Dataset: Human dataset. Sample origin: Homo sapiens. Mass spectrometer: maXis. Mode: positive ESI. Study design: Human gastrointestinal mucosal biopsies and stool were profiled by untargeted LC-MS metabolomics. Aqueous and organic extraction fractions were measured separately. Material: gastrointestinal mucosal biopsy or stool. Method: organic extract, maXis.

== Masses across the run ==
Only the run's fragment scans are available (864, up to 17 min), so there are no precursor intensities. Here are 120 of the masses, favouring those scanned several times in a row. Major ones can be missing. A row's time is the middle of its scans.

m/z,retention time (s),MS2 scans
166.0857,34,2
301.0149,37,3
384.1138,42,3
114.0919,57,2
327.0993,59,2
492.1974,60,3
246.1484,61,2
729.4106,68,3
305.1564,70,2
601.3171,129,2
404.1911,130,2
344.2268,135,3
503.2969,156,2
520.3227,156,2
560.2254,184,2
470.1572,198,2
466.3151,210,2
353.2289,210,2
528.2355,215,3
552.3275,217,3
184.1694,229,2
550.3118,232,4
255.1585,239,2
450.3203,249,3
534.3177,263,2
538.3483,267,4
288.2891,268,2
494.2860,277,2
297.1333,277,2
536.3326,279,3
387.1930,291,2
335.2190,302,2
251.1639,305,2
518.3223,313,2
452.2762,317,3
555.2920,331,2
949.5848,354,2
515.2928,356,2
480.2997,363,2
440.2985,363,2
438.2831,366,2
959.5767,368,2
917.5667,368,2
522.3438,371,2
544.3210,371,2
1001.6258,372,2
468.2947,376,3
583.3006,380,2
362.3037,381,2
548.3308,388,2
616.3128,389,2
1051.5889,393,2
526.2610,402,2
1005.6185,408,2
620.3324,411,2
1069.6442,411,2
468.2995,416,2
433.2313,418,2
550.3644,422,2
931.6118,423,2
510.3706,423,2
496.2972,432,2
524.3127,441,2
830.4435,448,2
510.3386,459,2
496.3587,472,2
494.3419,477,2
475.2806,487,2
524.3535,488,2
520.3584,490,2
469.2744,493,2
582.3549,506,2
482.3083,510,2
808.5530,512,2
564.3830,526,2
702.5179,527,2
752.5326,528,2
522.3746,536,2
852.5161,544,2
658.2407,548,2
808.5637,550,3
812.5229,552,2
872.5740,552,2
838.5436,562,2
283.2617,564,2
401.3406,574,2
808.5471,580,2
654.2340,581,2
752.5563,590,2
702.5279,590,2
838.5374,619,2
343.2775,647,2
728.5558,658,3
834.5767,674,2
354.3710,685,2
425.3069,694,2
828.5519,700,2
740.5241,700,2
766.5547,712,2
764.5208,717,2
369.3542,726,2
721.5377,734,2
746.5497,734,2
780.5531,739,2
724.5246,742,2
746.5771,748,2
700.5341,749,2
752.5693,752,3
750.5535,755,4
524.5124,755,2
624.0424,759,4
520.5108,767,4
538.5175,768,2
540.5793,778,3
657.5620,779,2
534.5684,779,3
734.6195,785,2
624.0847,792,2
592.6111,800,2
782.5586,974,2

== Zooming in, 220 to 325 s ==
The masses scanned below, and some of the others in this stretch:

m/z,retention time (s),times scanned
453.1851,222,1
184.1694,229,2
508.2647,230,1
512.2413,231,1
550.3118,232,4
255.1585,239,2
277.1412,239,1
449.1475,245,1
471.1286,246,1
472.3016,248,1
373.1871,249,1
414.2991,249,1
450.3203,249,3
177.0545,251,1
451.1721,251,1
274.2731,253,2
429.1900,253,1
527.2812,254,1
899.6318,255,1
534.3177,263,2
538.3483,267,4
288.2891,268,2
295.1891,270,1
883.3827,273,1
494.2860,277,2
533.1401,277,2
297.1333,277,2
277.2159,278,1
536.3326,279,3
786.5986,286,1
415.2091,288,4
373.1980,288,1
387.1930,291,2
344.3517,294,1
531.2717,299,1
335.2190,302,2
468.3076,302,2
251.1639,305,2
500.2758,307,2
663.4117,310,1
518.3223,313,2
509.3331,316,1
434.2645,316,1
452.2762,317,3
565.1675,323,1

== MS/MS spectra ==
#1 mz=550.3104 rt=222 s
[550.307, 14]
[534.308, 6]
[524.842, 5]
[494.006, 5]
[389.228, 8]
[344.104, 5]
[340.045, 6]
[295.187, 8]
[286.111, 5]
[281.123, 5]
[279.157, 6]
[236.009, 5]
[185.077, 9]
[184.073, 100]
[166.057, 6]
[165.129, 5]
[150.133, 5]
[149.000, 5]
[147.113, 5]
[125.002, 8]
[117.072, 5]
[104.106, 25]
Tentative composition C26H49NO9P+. A better scan would help confirm this. Estimated probability 0.85.
Assigned peaks: 550.307 C26H49NO9P+ (precursor); 295.187 C17H27O4+; 279.157 C16H23O4+; 236.009 C10H7NO4P+; 149.000 C4H6O4P+; 104.106 C5H14NO+

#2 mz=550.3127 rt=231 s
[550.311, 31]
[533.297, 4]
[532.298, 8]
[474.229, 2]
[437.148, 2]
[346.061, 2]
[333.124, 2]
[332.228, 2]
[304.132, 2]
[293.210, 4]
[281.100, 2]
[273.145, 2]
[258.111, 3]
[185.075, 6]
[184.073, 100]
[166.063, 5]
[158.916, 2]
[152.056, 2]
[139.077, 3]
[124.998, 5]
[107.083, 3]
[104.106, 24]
Composition C26H49NO9P+; not identified further. Estimated probability 0.95. Class: Glycerophospholipids.
Assigned peaks: 550.311 C26H49NO9P+ (precursor); 532.298 C26H47NO8P+ (H2O lost); 293.210 C18H29O3+; 166.063 C5H13NO3P+; 124.998 C2H6O4P+; 104.106 C5H14NO+

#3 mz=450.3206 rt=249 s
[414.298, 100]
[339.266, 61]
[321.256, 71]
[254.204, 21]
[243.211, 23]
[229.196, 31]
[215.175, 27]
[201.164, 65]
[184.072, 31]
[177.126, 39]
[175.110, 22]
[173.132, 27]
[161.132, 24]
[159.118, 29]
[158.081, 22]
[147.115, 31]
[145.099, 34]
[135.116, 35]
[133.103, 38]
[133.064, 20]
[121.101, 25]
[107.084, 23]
C26H43NO5, [M+H]+: Glycoursodeoxycholic acid or an isomer (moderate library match). CC(CCC(=O)NCC(=O)O)C1CCC2C3C(O)CC4CC(O)CCC4(C)C3CCC12C Ambiguous: glycodeoxycholic acid (CC(CCC(=O)NCC(=O)O)C1CCC2C3CCC4CC(O)CCC4(C)C3CC(O)C12C) fits too.
Assigned peaks: 414.298 C26H40NO3+ (2 H2O lost); 339.266 C24H35O+; 321.256 C24H33+; 243.211 C18H27+; 201.164 C15H21+; 177.126 C12H17O+; 175.110 C12H15O+; 173.132 C13H17+; 161.132 C12H17+; 158.081 C7H12NO3+; 147.115 C11H15+; 135.116 C10H15+; 121.101 C9H13+

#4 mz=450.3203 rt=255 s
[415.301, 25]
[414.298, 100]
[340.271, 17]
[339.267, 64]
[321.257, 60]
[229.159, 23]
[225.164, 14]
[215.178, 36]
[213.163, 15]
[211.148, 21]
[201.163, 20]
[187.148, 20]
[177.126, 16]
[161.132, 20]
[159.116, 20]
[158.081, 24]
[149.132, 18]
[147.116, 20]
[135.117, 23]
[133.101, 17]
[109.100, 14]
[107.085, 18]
[M+H]+ of C26H43NO5: Glycoursodeoxycholic acid, CC(CCC(=O)NCC(=O)O)C1CCC2C3C(O)CC4CC(O)CCC4(C)C3CCC12C, or an isomer much like it. Estimated probability 0.97. Class: Steroids and steroid derivatives.
Ranked candidates for C26H43NO5 [M+H]+: 0.41 Glycoursodeoxycholic acid, CC(CCC(=O)NCC(=O)O)C1CCC2C3C(O)CC4CC(O)CCC4(C)C3CCC12C; 0.03 glycodeoxycholic acid, CC(CCC(=O)NCC(=O)O)C1CCC2C3CCC4CC(O)CCC4(C)C3CC(O)C12C; 0.56 not listed
Assigned peaks: 414.298 C26H40NO3+ (2 H2O lost); 339.267 C24H35O+; 321.257 C24H33+; 229.159 C16H21O+; 225.164 C17H21+; 215.178 C16H23+; 213.163 C16H21+; 211.148 C16H19+; 201.163 C15H21+; 187.148 C14H19+; 177.126 C12H17O+; 161.132 C12H17+; 159.116 C12H15+; 158.081 C7H12NO3+; 149.132 C11H17+; 147.116 C11H15+; 135.117 C10H15+; 133.101 C10H13+; 109.100 C8H13+; 107.085 C8H11+

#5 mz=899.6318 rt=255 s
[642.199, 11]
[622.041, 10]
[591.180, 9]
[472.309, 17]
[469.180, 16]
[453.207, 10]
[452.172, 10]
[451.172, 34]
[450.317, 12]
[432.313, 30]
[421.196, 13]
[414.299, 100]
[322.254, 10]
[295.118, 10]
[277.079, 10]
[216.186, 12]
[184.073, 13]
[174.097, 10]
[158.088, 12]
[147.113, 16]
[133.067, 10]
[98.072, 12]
Tentative composition C52H87N2O10+. Estimated probability 0.67.
Assigned peaks: 472.309 C21H46NO10+; 414.299 C26H40NO3+; 322.254 C23H32N+; 295.118 C15H19O6+; 147.113 C6H15N2O2+

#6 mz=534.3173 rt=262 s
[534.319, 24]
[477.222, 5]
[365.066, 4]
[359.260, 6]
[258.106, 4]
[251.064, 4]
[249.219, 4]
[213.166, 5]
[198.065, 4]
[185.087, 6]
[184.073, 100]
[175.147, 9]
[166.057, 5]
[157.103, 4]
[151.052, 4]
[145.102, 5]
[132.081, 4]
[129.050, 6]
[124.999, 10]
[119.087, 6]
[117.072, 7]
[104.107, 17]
Composition C26H49NO8P+; not identified further. Estimated probability 0.99.
Assigned peaks: 534.319 C26H49NO8P+ (precursor); 249.219 C17H29O+; 175.147 C13H19+; 124.999 C2H6O4P+; 104.107 C5H14NO+

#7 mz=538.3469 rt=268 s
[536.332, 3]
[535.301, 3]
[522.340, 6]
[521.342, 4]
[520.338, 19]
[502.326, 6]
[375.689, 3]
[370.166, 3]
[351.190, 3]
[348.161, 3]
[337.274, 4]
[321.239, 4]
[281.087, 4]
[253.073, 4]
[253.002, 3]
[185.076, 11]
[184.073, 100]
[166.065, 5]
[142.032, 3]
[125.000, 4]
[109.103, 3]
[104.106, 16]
Composition C26H53NO8P+; not identified further. Estimated probability 1.00.
Assigned peaks: 520.338 C26H51NO7P+ (H2O lost); 502.326 C26H49NO6P+ (2 H2O lost); 166.065 C12H8N+; 104.106 C5H14NO+

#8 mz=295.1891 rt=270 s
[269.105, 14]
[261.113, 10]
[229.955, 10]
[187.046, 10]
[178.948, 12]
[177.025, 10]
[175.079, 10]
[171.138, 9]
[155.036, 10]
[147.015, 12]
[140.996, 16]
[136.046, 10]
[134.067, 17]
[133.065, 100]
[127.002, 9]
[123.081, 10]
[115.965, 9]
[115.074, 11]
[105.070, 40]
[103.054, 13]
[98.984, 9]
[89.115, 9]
Likely formula C17H26O4 ([M+H]+, ion C17H27O4+). Estimated probability 0.81.
Assigned peaks: 171.138 C10H19O2+ (C7H8O2 lost); 133.065 C9H9O+ (C8H18O3 lost); 127.002 C5H3O4+ (C12H24 lost); 123.081 C8H11O+ (C9H16O3 lost); 115.074 C6H11O2+ (C11H16O2 lost); 105.070 C8H9+ (C9H18O4 lost); 103.054 C8H7+ (C9H20O4 lost)

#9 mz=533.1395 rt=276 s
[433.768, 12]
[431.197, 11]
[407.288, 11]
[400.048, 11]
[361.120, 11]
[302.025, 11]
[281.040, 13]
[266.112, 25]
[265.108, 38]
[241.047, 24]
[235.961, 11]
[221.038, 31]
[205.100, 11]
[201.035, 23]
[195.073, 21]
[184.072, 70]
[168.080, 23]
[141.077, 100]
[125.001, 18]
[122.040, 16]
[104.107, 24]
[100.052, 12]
Fragments with one fitting formula: 104.107 C5H14NO+. Tentative formulas, best first: C16H31N4O12P2+, score 0.09.

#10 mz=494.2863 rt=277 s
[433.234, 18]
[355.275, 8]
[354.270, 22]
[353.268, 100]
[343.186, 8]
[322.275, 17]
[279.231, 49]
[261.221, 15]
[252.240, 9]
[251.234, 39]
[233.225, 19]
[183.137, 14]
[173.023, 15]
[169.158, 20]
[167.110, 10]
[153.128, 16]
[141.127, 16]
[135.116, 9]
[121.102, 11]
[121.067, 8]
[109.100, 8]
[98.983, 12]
Composition C23H45NO8P+; not identified further. Estimated probability 0.95.
Assigned peaks: 433.234 C21H38O7P+ (C2H7NO lost); 353.268 C21H37O4+ (C2H8NO4P lost); 343.186 C14H32O7P+ (C9H13NO lost); 322.275 C20H36NO2+ (C3H9O6P lost); 279.231 C18H31O2+; 261.221 C18H29O+; 251.234 C17H31O+; 233.225 C17H29+; 183.137 C11H19O2+; 169.158 C11H21O+; 153.128 C10H17O+; 141.127 C9H17O+; 135.116 C10H15+; 121.102 C9H13+; 109.100 C8H13+; 98.983 H4O4P+

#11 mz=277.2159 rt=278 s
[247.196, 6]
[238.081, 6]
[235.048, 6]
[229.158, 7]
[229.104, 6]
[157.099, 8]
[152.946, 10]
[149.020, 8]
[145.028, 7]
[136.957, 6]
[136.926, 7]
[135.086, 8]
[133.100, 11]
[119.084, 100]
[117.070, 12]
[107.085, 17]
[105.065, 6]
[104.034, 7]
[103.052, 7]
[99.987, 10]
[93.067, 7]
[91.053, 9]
Composition C18H29O2+; not identified further. Estimated probability 0.96.
Assigned peaks: 229.158 C16H21O+; 133.100 C10H13+ (C8H16O2 lost); 119.084 C9H11+ (C9H18O2 lost); 117.070 C9H9+ (C9H20O2 lost); 107.085 C8H11+ (C10H18O2 lost); 91.053 C7H7+ (C11H22O2 lost)

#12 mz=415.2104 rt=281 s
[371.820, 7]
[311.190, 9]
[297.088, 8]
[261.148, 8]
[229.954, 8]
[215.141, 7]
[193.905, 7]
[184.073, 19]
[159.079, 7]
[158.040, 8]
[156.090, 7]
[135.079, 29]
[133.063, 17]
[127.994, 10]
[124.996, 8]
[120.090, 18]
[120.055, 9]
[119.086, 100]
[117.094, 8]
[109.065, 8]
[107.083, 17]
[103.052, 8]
Composition C24H31O6+; not identified further. Estimated probability 0.96.
Assigned peaks: 261.148 C16H21O3+ (C8H10O3 lost); 215.141 C15H19O+; 159.079 C11H11O+; 135.079 C9H11O+; 119.086 C9H11+; 109.065 C7H9O+

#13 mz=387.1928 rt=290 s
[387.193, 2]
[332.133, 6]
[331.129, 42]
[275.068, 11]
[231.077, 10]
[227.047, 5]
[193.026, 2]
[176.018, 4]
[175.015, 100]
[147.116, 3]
Tentative composition C19H32O6P+. Estimated probability 0.66.
Ranked candidates for C19H31O6P [M+H]+: 0.18 CC(C)(C)c1ccc(OP2(=O)OCC(CO)(CO)CO2)c(C(C)(C)C)c1 (in silico); 0.82 not listed
Assigned peaks: 387.193 C19H32O6P+ (precursor); 331.129 C15H24O6P+ (C4H8 lost); 275.068 C11H16O6P+ (C8H16 lost); 231.077 C10H16O4P+ (C9H16O2 lost); 227.047 C10H12O4P+ (C9H20O2 lost); 175.015 C6H8O4P+

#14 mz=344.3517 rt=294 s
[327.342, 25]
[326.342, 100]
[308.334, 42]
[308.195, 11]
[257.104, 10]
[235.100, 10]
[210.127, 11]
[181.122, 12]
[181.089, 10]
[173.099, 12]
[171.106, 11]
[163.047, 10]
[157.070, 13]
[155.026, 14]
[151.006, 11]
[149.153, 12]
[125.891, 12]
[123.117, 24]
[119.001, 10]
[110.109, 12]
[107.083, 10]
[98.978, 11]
Composition C21H46NO2+; not identified further. Some main peaks are unassigned, so the spectrum may be mixed.

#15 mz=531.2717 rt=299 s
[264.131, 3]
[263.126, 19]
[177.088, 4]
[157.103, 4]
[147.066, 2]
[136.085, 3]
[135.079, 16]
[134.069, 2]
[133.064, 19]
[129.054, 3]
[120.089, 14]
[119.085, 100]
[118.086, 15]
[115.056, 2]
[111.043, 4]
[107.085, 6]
Fragments with one fitting formula: 119.085 C9H11+, 118.086 C5H12NO2+, 107.085 C8H11+.

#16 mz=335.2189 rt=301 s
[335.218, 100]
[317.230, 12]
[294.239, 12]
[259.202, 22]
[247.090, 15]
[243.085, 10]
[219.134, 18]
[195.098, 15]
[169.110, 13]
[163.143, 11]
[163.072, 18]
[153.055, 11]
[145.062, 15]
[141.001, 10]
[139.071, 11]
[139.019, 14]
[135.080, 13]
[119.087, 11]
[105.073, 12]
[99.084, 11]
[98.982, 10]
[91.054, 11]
Tentative composition C18H32NaO4+.

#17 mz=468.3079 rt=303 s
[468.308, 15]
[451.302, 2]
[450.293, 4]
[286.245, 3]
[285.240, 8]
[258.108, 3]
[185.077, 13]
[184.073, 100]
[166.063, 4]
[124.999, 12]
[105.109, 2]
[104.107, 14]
Level 3: LPC 14:0 | C22H46NO7P | [M+H]+. The spectrum gives chain length, not branching or attachment site.
Assigned peaks: 468.308 C22H47NO7P+ (precursor); 285.240 C17H33O3+ (C5H14NO4P lost); 166.063 C5H13NO3P+; 124.999 C2H6O4P+; 104.107 C5H14NO+

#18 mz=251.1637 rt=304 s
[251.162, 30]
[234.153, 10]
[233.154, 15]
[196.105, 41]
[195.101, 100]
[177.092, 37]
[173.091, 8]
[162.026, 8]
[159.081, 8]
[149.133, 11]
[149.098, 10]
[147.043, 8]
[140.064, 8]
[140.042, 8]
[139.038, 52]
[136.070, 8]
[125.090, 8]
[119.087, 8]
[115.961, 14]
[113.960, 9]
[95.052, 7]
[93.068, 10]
Likely formula C15H22O3 ([M+H]+, ion C15H23O3+). Estimated probability 0.81.
Assigned peaks: 251.162 C15H23O3+ (precursor); 233.154 C15H21O2+ (H2O lost); 195.101 C11H15O3+ (C4H8 lost); 177.092 C11H13O2+ (C4H10O lost); 139.038 C7H7O3+ (C8H16 lost)

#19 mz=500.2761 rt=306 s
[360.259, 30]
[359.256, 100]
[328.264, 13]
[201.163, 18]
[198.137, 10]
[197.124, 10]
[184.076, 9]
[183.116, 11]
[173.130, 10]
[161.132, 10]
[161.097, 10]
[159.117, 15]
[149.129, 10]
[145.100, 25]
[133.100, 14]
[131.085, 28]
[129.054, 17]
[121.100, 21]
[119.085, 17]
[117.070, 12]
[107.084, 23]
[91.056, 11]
Composition C25H43NO7P+; not identified further. Estimated probability 1.00.
Assigned peaks: 359.256 C23H35O3+ (C2H8NO4P lost); 328.264 C22H34NO+ (C3H9O6P lost); 201.163 C15H21+; 183.116 C14H15+; 161.132 C12H17+; 161.097 C11H13O+; 159.117 C12H15+; 145.100 C11H13+; 133.100 C10H13+; 131.085 C10H11+; 129.054 C6H9O3+; 121.100 C9H13+; 119.085 C9H11+; 117.070 C9H9+; 107.084 C8H11+

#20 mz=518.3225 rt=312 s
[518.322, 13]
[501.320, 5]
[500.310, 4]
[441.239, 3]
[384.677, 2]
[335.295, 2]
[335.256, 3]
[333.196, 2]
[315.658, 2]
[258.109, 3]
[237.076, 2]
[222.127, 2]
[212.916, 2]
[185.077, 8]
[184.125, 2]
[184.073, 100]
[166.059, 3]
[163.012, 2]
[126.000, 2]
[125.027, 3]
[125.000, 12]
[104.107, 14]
Level 3: LPC 18:3 | C26H48NO7P | [M+H]+.
Assigned peaks: 518.322 C26H49NO7P+ (precursor); 500.310 C26H47NO6P+ (H2O lost); 125.000 C2H6O4P+; 104.107 C5H14NO+

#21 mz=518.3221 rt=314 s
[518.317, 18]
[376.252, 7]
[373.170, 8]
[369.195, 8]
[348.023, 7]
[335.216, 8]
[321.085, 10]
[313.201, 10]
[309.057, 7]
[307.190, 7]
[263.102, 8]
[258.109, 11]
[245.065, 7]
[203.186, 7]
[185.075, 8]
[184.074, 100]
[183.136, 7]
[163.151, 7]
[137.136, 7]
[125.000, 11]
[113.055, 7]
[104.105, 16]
A weak lead: LPC 18:3, C26H48NO7P, [M+H]+. Estimated probability 0.59.
Assigned peaks: 518.317 C26H49NO7P+ (precursor); 307.190 C18H27O4+; 263.102 C11H20O5P+; 258.109 C8H21NO6P+; 183.136 C11H19O2+; 125.000 C2H6O4P+

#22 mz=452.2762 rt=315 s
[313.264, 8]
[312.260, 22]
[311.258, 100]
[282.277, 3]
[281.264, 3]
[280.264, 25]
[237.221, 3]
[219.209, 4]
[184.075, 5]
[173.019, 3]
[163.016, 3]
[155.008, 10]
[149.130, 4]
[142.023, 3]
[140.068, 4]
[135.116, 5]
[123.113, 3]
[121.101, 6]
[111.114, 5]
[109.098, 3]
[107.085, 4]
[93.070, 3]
Lipid: LPE 16:1 (C21H42NO7P, [M+H]+).
Assigned peaks: 311.258 C19H35O3+ (C2H8NO4P lost); 280.264 C18H34NO+ (C3H9O6P lost); 219.209 C16H27+; 135.116 C10H15+; 121.101 C9H13+

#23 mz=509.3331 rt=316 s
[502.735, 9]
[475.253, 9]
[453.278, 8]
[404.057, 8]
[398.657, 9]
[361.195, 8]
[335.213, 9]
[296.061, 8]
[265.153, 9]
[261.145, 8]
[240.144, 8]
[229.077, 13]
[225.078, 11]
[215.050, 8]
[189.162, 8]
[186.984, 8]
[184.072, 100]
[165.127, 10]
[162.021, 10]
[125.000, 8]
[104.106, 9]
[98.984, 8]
Tentative composition C24H50N2O7P+. A better scan would help confirm this. Estimated probability 0.72.
Ranked candidates for C24H49N2O7P [M+H]+: 0.25 CCCCCCCCCCCCCCCC(=O)NC(COP(=O)([O-])OCC[N+](C)(C)C)C(=O)O; 0.75 not listed
Assigned peaks: 265.153 C14H21N2O3+; 189.162 C14H21+; 165.127 C11H17O+; 125.000 C2H6O4P+; 104.106 C5H14NO+; 98.984 H4O4P+

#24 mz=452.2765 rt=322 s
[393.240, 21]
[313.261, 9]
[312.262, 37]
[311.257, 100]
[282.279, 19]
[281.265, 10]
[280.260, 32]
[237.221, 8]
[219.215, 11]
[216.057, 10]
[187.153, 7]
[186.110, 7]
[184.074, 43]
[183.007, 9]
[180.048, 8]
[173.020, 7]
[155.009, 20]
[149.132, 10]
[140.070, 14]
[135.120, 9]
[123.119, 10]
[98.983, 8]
Composition C21H43NO7P+; not identified further. Estimated probability 0.99.
Assigned peaks: 393.240 C19H38O6P+ (C2H5NO lost); 311.257 C19H35O3+ (C2H8NO4P lost); 282.279 C18H36NO+ (C3H7O6P lost); 280.260 C18H34NO+ (C3H9O6P lost); 237.221 C16H29O+; 173.020 C3H10O6P+; 155.009 C3H8O5P+; 149.132 C11H17+; 140.070 C7H10NO2+; 98.983 H4O4P+

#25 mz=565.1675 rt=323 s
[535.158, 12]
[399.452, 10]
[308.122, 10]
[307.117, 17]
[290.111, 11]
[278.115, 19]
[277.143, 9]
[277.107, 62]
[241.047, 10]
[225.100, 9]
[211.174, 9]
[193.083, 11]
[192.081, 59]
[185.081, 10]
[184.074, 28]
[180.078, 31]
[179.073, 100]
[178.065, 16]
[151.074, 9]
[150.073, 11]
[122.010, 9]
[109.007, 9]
Mass differences fit CH2O to 535.158.

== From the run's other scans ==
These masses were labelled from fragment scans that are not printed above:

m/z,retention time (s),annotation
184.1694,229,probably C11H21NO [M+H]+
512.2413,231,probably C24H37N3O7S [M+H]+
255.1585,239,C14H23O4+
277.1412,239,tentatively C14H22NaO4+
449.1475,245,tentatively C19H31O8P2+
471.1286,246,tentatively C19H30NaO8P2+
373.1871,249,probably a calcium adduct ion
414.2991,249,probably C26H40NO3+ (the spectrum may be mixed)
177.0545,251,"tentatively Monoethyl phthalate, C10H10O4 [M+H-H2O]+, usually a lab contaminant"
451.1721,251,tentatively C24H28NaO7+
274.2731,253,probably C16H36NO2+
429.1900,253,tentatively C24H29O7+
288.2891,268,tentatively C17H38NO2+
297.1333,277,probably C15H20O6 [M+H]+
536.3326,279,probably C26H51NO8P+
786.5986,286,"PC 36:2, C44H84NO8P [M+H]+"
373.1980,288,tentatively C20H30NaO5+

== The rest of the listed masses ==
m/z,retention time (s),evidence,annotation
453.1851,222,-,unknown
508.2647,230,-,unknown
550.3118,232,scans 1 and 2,tentatively C26H49NO9P+
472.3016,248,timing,probably [M+Na]+ of the molecule that gives 450.3203 (Glycoursodeoxycholic acid or an isomer)
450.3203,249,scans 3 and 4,"Glycoursodeoxycholic acid or an isomer, C26H43NO5 [M+H]+"
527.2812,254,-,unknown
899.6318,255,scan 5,tentatively C52H87N2O10+
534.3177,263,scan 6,C26H49NO8P+
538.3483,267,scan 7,C26H53NO8P+
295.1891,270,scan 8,probably C17H26O4 [M+H]+
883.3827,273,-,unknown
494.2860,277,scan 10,C23H45NO8P+
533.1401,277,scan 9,unknown
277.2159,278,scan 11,C18H29O2+
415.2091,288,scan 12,C24H31O6+
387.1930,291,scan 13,tentatively C19H32O6P+
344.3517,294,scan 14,probably C21H46NO2+ (the spectrum may be mixed)
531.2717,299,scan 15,unknown
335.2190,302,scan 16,tentatively C18H32NaO4+
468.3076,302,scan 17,"LPC 14:0, C22H46NO7P [M+H]+"
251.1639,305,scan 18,probably C15H22O3 [M+H]+
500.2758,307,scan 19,C25H43NO7P+
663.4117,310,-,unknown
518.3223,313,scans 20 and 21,"LPC 18:3, C26H48NO7P [M+H]+"
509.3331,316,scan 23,tentatively C24H50N2O7P+
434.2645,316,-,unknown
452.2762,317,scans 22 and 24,"LPE 16:1, C21H42NO7P [M+H]+"
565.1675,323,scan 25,unknown

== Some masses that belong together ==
- At 249 s, 2 masses probably come from one molecule, Glycoursodeoxycholic acid or an isomer (C26H43NO5): 450.3203 [M+H]+ and 472.3016 [M+Na]+.